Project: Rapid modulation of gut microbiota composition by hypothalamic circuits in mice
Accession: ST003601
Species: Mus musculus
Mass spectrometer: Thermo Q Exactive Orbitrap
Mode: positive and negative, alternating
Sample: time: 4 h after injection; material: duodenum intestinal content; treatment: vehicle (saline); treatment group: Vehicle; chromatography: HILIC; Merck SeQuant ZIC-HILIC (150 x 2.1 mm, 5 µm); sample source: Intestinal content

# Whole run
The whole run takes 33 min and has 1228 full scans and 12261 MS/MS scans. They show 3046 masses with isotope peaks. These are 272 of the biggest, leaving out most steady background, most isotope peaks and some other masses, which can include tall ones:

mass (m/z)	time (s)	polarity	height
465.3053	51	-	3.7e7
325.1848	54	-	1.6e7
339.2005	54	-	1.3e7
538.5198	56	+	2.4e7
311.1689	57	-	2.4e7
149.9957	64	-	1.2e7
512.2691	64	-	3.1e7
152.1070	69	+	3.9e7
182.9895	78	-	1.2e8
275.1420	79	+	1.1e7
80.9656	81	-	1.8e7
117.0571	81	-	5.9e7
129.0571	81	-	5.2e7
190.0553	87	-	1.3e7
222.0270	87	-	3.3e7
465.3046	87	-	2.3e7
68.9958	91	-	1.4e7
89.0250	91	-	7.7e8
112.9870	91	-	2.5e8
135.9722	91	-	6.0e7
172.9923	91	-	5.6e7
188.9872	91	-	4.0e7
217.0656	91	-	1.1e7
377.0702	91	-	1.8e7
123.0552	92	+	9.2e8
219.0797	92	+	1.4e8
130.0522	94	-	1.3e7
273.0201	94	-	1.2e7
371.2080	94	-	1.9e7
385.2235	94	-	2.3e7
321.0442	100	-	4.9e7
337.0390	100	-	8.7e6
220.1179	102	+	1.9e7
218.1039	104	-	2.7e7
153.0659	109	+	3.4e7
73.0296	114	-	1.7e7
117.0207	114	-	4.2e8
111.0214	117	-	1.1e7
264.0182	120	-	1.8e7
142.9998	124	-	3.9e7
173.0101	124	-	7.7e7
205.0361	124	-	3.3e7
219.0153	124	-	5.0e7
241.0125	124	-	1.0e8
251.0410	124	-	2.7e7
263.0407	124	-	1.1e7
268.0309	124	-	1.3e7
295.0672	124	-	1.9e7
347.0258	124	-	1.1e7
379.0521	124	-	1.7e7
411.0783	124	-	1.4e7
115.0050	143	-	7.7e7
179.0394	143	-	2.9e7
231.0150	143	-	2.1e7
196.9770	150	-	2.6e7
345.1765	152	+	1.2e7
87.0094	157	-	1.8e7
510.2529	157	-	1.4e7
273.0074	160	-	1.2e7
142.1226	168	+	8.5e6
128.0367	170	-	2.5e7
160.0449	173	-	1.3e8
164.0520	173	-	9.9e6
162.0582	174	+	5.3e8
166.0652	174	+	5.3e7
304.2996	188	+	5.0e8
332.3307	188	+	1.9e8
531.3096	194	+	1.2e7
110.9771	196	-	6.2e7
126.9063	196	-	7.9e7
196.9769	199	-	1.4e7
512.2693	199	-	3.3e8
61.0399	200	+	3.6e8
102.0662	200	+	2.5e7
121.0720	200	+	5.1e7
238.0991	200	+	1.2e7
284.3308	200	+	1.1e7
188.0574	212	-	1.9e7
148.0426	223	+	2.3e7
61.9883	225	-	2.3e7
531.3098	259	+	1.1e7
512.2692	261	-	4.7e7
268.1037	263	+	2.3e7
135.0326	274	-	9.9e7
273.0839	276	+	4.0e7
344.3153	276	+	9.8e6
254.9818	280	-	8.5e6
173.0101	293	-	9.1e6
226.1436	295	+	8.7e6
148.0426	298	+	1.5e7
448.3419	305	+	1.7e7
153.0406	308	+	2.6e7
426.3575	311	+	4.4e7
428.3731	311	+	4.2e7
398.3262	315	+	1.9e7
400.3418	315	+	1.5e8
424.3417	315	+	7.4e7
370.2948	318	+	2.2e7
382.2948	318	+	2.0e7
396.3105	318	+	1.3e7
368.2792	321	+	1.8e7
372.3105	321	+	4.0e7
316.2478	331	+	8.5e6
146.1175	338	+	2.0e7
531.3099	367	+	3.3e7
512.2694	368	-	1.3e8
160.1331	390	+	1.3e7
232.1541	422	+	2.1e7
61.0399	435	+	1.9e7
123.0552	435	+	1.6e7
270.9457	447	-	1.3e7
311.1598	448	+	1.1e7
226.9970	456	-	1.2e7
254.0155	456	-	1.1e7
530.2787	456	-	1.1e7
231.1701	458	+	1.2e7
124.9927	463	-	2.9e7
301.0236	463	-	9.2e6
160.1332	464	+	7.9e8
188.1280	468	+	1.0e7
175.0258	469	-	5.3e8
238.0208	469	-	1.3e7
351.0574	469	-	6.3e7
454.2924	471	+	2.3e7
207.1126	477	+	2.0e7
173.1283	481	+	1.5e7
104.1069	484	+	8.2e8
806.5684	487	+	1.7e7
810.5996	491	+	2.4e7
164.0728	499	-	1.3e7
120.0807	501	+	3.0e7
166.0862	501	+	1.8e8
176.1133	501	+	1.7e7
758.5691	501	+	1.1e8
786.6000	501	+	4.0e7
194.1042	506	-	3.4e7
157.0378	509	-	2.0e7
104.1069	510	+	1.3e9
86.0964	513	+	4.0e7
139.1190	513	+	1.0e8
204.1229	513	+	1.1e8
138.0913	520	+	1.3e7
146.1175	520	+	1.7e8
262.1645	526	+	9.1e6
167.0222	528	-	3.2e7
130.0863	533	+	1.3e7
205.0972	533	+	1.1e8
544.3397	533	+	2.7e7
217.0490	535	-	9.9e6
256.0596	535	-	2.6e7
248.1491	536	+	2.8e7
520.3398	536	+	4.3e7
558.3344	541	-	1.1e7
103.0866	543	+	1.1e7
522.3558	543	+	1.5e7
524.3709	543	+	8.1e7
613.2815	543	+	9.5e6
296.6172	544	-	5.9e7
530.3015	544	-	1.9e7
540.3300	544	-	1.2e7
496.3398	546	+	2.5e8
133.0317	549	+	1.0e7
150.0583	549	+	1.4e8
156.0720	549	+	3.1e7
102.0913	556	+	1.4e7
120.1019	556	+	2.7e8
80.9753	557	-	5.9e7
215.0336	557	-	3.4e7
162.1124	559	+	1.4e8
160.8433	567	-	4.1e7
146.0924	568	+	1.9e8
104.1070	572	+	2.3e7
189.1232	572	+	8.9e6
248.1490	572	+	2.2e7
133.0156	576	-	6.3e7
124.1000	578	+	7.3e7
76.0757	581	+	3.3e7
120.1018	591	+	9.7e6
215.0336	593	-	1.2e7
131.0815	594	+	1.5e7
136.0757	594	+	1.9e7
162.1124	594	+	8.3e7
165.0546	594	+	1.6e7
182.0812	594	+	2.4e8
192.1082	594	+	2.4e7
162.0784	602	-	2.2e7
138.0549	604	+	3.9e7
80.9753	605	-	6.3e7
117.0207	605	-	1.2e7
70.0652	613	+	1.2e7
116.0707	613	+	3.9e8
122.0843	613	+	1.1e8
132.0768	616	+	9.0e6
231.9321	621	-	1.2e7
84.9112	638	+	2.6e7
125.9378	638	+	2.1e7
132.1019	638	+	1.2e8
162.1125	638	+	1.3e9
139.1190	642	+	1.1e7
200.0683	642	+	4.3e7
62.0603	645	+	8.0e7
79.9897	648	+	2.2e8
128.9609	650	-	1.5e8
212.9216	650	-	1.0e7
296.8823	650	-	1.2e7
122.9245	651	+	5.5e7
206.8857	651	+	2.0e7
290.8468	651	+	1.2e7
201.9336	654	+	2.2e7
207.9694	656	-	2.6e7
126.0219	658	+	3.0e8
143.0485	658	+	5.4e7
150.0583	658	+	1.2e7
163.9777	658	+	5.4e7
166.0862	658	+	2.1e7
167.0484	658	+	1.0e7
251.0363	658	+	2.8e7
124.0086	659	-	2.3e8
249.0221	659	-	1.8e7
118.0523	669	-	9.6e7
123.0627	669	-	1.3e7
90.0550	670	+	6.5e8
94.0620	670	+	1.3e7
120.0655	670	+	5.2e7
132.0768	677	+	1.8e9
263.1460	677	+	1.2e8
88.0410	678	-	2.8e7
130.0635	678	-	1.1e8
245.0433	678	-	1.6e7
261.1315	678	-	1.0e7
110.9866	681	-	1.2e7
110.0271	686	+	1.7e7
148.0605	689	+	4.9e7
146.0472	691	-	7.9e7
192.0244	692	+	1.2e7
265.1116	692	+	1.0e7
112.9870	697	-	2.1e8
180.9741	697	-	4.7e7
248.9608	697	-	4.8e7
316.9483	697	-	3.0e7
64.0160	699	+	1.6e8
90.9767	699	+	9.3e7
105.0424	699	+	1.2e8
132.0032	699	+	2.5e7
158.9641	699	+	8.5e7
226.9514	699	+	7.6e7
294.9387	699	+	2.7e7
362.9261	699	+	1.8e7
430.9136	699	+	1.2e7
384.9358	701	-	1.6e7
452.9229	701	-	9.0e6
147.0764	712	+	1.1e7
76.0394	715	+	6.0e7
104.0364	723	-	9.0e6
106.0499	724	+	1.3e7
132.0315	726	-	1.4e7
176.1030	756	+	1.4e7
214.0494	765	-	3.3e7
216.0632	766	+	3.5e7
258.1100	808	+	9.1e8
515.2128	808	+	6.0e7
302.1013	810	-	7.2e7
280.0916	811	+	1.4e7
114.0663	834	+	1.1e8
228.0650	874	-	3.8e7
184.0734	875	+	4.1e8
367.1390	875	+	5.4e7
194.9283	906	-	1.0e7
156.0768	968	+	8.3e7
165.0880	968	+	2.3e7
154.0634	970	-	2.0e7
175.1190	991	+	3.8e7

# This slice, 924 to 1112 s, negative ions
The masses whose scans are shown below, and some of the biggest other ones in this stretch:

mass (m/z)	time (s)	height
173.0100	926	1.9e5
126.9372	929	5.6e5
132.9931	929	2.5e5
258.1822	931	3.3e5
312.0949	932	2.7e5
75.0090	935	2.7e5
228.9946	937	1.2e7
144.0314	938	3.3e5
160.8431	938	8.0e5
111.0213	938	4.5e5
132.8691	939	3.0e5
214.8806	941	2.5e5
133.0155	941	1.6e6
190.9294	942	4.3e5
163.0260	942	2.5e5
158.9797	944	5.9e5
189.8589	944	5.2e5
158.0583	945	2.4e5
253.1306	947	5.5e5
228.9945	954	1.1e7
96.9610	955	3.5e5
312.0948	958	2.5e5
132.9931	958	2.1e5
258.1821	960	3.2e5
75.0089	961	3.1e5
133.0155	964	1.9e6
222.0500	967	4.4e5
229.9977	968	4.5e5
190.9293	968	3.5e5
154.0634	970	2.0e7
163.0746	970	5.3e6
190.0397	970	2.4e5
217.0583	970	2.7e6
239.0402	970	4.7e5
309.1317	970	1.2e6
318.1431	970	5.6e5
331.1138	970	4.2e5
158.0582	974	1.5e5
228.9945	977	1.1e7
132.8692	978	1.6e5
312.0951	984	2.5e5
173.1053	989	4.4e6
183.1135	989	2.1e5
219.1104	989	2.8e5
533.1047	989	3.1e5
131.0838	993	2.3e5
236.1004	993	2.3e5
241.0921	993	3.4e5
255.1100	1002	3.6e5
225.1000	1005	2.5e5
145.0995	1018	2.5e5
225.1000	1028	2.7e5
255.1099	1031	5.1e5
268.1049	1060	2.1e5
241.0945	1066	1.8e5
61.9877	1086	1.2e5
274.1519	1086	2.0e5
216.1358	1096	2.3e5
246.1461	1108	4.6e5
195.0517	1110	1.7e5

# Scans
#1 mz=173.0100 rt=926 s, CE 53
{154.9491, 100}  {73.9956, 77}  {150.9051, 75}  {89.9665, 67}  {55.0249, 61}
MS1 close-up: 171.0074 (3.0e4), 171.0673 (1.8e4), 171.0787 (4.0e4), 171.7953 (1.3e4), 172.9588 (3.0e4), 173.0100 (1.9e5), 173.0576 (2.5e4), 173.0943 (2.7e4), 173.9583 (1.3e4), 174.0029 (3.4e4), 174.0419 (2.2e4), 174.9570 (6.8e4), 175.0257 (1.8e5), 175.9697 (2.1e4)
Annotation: Reads as inorganic or metal-containing ion. Confidence 0.65.

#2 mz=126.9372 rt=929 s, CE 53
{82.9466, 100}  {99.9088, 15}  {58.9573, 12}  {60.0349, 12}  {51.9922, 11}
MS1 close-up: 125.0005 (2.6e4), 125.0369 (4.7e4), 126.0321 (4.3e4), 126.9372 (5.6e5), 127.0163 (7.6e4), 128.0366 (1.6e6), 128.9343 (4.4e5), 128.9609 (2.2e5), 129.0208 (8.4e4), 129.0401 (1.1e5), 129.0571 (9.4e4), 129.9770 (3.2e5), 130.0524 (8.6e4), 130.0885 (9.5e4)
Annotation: Reads as inorganic or metal-containing ion. Confidence 0.65.

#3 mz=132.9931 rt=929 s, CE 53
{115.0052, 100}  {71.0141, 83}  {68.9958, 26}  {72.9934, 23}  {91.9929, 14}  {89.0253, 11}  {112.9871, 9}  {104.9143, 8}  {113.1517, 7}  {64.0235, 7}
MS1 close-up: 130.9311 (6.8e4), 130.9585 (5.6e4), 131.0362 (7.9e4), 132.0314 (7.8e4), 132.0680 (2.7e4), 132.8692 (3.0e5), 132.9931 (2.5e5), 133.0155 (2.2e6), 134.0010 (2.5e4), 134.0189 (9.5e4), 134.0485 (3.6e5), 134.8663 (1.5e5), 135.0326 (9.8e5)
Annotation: Small ions: 71.0141 C3H3O2-. The spectrum may be mixed.

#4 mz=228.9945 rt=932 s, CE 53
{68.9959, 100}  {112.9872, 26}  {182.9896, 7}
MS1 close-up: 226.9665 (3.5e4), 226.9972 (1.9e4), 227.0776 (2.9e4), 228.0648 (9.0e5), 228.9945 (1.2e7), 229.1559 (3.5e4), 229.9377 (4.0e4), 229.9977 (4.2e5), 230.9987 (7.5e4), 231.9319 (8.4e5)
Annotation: Best ion formula, uncertain: C4H3F6O4-. Confidence 0.84.
Peak assignments:
- 68.9959 CF3-
- 182.9896 C3HF6O2-

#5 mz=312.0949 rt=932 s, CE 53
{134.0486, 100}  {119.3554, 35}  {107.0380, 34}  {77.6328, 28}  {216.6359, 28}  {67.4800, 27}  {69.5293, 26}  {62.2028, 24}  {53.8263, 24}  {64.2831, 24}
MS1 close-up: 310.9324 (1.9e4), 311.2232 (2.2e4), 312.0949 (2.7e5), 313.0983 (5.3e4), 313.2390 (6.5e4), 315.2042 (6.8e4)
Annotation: Best ion formula, uncertain: C11H14N5O6-. This scan alone may not settle the call. Much of the strong signal is not assigned to this ion.

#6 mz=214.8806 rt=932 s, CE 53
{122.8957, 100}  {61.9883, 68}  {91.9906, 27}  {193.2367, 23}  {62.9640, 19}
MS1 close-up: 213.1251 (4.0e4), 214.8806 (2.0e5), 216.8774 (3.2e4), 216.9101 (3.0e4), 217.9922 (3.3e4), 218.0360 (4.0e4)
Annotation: Reads as inorganic or metal-containing ion. This scan alone may not settle the call. Confidence 0.77.

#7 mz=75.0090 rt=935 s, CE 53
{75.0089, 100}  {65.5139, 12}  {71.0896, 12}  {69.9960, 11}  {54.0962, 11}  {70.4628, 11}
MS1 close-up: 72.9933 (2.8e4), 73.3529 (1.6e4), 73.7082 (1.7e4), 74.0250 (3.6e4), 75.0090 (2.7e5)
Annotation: Composition C2H3O3-; not identified further. Possibly formed in the source.

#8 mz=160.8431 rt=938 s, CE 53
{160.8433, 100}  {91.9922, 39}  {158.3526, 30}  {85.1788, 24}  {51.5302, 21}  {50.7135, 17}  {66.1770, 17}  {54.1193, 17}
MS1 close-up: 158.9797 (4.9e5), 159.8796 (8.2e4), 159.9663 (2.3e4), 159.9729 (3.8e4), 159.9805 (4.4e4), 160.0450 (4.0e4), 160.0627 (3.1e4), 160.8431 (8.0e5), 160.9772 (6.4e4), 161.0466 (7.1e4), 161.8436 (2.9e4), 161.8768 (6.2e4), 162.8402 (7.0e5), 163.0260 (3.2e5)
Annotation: Reads as inorganic or metal-containing ion. This scan alone may not settle the call. Confidence 0.78.

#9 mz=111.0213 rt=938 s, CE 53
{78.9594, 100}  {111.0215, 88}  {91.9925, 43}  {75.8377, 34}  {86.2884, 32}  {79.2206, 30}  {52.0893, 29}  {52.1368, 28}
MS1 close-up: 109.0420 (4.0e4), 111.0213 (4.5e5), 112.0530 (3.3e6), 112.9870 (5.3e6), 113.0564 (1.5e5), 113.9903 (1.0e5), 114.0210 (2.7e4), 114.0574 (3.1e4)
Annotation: Reads as inorganic or metal-containing ion. This scan alone may not settle the call. Confidence 0.78.

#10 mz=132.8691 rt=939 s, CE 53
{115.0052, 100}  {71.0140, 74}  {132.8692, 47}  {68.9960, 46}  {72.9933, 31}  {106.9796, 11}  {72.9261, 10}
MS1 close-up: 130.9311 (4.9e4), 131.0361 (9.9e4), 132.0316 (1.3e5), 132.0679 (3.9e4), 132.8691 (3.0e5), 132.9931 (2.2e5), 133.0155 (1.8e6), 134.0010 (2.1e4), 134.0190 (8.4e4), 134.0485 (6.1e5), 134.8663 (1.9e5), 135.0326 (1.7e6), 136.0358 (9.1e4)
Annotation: Unassigned. The spectrum may be mixed.

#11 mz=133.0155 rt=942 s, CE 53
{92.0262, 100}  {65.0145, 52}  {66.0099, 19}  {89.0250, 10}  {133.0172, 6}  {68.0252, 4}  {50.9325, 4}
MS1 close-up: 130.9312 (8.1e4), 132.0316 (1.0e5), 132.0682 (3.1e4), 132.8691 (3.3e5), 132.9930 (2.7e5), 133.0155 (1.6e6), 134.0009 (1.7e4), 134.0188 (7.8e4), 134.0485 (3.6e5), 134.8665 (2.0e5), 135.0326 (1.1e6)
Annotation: Best ion formula, uncertain: C5HN4O-. Much of the strong signal is not assigned to this ion.

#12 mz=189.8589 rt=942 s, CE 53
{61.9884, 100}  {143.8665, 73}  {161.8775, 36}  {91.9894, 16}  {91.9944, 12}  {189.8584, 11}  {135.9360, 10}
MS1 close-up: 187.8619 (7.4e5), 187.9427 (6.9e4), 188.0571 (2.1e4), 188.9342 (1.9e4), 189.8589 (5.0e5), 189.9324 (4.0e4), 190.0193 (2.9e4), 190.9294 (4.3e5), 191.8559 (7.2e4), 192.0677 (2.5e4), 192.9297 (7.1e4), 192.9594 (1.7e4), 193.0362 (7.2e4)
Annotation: Reads as inorganic or metal-containing ion. This scan alone may not settle the call. Confidence 0.78.

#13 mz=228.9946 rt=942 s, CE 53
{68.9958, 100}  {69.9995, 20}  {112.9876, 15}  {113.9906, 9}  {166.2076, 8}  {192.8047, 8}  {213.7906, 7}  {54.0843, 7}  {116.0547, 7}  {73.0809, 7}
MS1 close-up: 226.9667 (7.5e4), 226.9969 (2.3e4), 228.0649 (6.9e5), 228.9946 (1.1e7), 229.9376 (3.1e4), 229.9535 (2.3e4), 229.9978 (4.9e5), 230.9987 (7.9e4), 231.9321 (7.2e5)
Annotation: Composition C4H3F6O4-; not identified further. Confidence 0.96. Likely class: Organooxygen compounds. This scan alone may not settle the call.
Peak assignments:
- 68.9958 CF3-

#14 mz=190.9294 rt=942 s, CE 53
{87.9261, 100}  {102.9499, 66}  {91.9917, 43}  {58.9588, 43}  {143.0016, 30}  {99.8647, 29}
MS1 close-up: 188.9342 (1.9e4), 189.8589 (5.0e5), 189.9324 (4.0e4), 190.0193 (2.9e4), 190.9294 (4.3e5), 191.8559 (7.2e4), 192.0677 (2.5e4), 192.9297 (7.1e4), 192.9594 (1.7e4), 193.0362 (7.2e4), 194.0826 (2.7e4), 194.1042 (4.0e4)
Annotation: Reads as inorganic or metal-containing ion. Confidence 0.80.

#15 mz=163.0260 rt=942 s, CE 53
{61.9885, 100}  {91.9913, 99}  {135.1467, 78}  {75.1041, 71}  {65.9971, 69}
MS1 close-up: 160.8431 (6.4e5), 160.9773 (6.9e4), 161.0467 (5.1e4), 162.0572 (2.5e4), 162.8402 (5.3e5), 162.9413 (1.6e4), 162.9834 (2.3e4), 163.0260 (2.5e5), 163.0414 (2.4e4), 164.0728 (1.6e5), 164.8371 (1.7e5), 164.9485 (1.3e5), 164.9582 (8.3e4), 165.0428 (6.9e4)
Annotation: Best ion formula, uncertain: C6H3N4O2-. The spectrum may be mixed.

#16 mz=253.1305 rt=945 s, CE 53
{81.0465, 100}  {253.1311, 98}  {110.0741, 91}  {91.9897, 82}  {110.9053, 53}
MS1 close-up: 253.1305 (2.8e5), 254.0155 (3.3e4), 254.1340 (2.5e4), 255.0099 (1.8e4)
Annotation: [M-H]- of C11H18N4O3; a weak lead is CCNCCC(=O)NC(Cc1cnc[nH]1)C(=O)O or something close to it. Confidence 0.64.
Peak assignments:
- 81.0465 C4H5N2-
- 253.1311 C11H17N4O3- (precursor)
Chance of each structure for C11H18N4O3 [M-H]-:
- CCNCCC(=O)NC(Cc1cnc[nH]1)C(=O)O (0.07)
- valylhistidine, CC(C)C(N)C(=O)NC(Cc1cnc[nH]1)C(=O)O (0.07)
- NCCCCC(=O)NC(Cc1cnc[nH]1)C(=O)O (in silico) (0.03)
- something else (0.83)

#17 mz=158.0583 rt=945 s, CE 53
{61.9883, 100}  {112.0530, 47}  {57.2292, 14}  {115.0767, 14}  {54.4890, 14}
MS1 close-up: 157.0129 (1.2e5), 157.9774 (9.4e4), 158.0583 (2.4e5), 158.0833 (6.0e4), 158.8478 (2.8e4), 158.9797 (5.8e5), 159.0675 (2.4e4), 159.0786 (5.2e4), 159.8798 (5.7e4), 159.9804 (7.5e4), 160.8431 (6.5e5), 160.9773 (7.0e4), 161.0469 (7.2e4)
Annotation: Best ion formula, uncertain: C3H13NO4P-. This scan alone may not settle the call.

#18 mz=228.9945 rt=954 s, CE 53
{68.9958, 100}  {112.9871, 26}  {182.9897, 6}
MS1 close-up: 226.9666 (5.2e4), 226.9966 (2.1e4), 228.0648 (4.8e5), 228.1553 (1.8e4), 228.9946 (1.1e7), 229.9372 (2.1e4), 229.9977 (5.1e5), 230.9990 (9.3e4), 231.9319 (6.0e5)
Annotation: Best ion formula, uncertain: C4H3F6O4-. Confidence 0.84.
Peak assignments:
- 68.9958 CF3-
- 182.9897 C3HF6O2-

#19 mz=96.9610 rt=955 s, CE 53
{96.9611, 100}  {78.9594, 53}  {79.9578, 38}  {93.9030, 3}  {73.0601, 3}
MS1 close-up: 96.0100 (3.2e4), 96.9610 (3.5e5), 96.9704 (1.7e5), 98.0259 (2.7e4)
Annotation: Reads as inorganic or metal-containing ion. Confidence 0.65.

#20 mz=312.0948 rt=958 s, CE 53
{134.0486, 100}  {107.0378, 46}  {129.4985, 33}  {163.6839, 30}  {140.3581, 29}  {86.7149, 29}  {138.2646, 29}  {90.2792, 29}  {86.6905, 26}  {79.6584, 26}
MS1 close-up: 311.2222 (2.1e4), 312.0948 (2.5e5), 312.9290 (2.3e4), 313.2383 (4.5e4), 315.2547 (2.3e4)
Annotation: Best ion formula, uncertain: C11H14N5O6-. Much of the strong signal is not assigned to this ion.

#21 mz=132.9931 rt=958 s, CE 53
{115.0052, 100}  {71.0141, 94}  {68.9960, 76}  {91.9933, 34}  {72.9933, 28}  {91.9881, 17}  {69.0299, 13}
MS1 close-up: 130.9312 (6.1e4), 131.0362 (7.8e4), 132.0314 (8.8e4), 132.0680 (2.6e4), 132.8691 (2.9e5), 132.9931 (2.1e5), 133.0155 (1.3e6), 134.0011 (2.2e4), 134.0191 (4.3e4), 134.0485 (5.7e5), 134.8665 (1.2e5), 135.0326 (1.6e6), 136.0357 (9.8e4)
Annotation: Small ions: 71.0141 C3H3O2-. The spectrum may be mixed.

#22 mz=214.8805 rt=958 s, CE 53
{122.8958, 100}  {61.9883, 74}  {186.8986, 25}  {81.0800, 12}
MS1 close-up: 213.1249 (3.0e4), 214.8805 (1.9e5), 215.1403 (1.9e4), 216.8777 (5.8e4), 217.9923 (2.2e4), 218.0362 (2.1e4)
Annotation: Reads as inorganic or metal-containing ion. Confidence 0.80.

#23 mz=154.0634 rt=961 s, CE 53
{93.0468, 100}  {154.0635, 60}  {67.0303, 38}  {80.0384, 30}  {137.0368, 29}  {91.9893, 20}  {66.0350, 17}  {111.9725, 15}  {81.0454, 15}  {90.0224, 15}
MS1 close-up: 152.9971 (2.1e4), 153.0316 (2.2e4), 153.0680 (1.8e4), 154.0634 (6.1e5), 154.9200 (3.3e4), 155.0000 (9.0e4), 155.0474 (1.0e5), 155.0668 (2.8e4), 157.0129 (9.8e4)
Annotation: Mass differences fit NH3 to 137.0368. Small ions: 67.0303 C3H3N2-, 66.0350 C4H4N-.

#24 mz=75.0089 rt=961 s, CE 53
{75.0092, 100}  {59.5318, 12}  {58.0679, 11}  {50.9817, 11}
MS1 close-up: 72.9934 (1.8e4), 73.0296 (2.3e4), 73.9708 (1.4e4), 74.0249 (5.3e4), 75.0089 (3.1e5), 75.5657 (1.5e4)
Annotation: Composition C2H3O3-; not identified further. This scan alone may not settle the call.

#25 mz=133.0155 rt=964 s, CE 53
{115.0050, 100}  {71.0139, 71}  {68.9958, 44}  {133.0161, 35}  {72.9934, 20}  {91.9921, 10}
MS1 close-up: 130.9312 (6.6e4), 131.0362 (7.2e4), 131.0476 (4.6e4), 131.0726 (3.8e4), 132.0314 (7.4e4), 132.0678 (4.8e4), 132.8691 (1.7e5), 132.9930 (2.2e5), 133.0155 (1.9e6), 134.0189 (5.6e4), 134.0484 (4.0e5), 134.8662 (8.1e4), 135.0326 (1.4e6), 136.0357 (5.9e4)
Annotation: Best ion formula, uncertain: C5HN4O-. This scan alone may not settle the call.

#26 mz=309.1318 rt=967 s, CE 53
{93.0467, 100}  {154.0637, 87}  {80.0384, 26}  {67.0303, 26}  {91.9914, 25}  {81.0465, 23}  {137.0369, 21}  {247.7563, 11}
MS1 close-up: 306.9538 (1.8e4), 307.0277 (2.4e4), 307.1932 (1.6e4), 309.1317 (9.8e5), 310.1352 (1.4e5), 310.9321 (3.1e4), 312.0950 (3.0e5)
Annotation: Best ion formula, uncertain: C12H17N6O4-. Confidence 0.84.
Peak assignments:
- 67.0303 C3H3N2-
- 80.0384 C4H4N2-•
- 81.0465 C4H5N2-
- 93.0467 C5H5N2-
- 154.0637 C8H10O3-•

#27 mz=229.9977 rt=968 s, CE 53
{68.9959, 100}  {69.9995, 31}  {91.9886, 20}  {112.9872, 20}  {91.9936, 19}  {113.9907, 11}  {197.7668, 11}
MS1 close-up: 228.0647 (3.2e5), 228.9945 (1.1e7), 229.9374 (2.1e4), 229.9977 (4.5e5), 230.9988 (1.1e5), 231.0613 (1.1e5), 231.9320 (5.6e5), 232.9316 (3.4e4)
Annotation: Best ion formula, uncertain: C4H3F6O4-. What was isolated is the M+1 isotope of that ion.

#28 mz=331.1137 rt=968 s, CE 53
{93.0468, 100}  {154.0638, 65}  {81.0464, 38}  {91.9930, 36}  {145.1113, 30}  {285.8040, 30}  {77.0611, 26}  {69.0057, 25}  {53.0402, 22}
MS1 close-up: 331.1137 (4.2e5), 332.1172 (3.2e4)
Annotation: Best ion formula, uncertain: C12H16N6NaO4-. This ion alone may not settle the call. Confidence 0.82.
Peak assignments:
- 53.0402 C4H5-
- 77.0611 C3H9O2-
- 81.0464 C4H5N2-
- 93.0468 C5H5N2-
- 154.0638 C9H9NNa-

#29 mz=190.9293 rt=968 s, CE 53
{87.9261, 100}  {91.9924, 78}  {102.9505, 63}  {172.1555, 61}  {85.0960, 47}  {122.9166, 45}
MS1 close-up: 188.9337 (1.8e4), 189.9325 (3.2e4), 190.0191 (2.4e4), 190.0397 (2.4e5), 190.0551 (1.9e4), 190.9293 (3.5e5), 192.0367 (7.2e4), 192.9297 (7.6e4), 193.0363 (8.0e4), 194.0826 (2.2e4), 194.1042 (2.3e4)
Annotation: Reads as inorganic or metal-containing ion. This scan alone may not settle the call. Confidence 0.78.

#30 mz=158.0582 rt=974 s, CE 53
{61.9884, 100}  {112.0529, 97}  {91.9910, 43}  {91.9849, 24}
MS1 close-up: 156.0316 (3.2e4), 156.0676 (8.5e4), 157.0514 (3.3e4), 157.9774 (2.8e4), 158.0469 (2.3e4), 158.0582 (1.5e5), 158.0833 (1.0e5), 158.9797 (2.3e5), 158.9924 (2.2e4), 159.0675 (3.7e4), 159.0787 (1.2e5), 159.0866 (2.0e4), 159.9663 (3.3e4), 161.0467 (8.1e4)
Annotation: Best ion formula, uncertain: C3H13NO4P-. Confidence 0.72. The spectrum may be mixed.

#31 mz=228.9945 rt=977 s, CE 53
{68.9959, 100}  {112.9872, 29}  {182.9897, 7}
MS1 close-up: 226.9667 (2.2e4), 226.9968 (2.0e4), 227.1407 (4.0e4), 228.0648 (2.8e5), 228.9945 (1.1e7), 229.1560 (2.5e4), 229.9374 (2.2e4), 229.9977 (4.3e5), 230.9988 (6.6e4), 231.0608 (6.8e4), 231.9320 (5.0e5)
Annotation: Best ion formula, uncertain: C4H3F6O4-. Confidence 0.84.
Peak assignments:
- 68.9959 CF3-
- 182.9897 C3HF6O2-

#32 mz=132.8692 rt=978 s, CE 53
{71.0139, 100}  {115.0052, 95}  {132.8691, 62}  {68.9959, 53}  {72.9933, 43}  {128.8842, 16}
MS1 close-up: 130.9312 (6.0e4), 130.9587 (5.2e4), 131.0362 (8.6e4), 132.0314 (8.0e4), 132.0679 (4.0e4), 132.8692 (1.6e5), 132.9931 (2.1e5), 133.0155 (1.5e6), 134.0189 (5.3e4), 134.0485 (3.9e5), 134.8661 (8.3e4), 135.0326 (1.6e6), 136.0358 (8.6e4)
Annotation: Not annotated. The spectrum may be mixed.

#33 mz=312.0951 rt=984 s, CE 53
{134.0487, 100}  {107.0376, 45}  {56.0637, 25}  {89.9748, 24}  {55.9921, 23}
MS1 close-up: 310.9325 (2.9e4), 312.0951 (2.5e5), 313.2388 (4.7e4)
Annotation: Best ion formula, uncertain: C11H14N5O6-. Confidence 0.52.
Peak assignments:
- 107.0376 C6H5NO-•
- 134.0487 C7H6N2O-•

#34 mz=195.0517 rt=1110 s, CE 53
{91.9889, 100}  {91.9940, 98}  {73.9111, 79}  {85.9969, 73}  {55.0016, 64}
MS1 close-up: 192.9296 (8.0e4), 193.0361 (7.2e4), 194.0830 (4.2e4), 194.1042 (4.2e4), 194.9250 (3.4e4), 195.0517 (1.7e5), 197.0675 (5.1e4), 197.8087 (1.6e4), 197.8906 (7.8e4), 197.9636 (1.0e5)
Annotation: Best ion formula, uncertain: C6H11O7-. This scan alone may not settle the call. Much of the strong signal is not assigned to this ion.

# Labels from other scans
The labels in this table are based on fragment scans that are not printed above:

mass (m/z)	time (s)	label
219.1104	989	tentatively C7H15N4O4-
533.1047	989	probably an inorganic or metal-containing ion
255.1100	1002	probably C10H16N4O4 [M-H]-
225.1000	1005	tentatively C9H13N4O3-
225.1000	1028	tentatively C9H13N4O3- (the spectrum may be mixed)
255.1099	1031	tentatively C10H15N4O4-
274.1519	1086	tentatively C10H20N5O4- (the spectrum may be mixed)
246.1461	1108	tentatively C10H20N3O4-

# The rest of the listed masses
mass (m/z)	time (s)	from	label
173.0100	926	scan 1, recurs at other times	probably an inorganic or metal-containing ion (perhaps background, or a peak's tail)
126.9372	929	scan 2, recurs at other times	probably an inorganic or metal-containing ion (perhaps background, or a peak's tail)
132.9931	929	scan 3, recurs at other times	not assigned (perhaps background, or a peak's tail)
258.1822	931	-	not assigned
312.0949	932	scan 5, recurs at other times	tentatively C11H14N5O6- (the spectrum may be mixed) (perhaps background, or a peak's tail)
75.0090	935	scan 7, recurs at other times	probably C2H3O3- (perhaps background, or a peak's tail)
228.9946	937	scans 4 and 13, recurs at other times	tentatively C4H3F6O4- (perhaps background, or a peak's tail)
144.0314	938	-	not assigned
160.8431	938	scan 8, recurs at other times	probably an inorganic or metal-containing ion (perhaps background, or a peak's tail)
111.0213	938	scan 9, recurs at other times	probably an inorganic or metal-containing ion (perhaps background, or a peak's tail)
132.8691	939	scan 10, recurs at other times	not assigned (perhaps background, or a peak's tail)
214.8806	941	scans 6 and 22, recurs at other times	probably an inorganic or metal-containing ion (perhaps background, or a peak's tail)
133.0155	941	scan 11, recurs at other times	tentatively C5HN4O- (the spectrum may be mixed) (perhaps background, or a peak's tail)
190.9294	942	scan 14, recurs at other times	probably an inorganic or metal-containing ion (perhaps background, or a peak's tail)
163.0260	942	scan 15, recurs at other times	tentatively C6H3N4O2- (the spectrum may be mixed) (perhaps background, or a peak's tail)
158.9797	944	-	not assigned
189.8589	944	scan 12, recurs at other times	probably an inorganic or metal-containing ion (perhaps background, or a peak's tail)
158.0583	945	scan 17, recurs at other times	tentatively C3H13NO4P- (perhaps background, or a peak's tail)
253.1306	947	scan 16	tentatively CCNCCC(=O)NC(Cc1cnc[nH]1)C(=O)O or an isomer, C11H18N4O3 [M-H]-
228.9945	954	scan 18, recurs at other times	tentatively C4H3F6O4- (perhaps background, or a peak's tail)
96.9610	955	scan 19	probably an inorganic or metal-containing ion
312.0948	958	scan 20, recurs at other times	tentatively C11H14N5O6- (the spectrum may be mixed) (perhaps background, or a peak's tail)
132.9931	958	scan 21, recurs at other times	not assigned (perhaps background, or a peak's tail)
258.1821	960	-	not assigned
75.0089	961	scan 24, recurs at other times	probably C2H3O3- (perhaps background, or a peak's tail)
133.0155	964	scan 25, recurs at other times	tentatively C5HN4O- (perhaps background, or a peak's tail)
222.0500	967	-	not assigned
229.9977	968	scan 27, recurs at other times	perhaps an isotope peak of C4H3F6O4- (perhaps background, or a peak's tail)
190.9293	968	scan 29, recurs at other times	probably an inorganic or metal-containing ion (perhaps background, or a peak's tail)
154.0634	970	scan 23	not assigned
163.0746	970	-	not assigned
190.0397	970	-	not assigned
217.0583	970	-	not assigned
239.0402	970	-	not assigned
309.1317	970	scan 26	tentatively C12H17N6O4-
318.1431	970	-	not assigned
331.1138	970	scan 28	tentatively C12H16N6NaO4-
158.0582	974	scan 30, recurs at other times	tentatively C3H13NO4P- (the spectrum may be mixed) (perhaps background, or a peak's tail)
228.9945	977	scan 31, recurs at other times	tentatively C4H3F6O4- (perhaps background, or a peak's tail)
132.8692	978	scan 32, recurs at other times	not assigned (perhaps background, or a peak's tail)
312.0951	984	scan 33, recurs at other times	tentatively C11H14N5O6- (perhaps background, or a peak's tail)
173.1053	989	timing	probably [M-H]- of the molecule that gives 219.1104 (tentatively C6H14N4O2)
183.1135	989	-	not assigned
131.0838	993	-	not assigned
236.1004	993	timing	probably [M+NO3]- of the molecule that gives 219.1104 (tentatively C6H14N4O2)
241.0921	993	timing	probably [M-H+HCOONa]- of the molecule that gives 219.1104 (tentatively C6H14N4O2)
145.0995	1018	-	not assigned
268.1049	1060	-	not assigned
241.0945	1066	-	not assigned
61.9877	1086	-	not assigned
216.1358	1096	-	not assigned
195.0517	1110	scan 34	tentatively C6H11O7- (the spectrum may be mixed)

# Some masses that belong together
- At 989 s, 4 masses probably come from one molecule, C6H14N4O2: 219.1104 [M+HCOO]-, 173.1053 [M-H]-, 236.1004 [M+NO3]- and 241.0921 [M-H+HCOONa]-.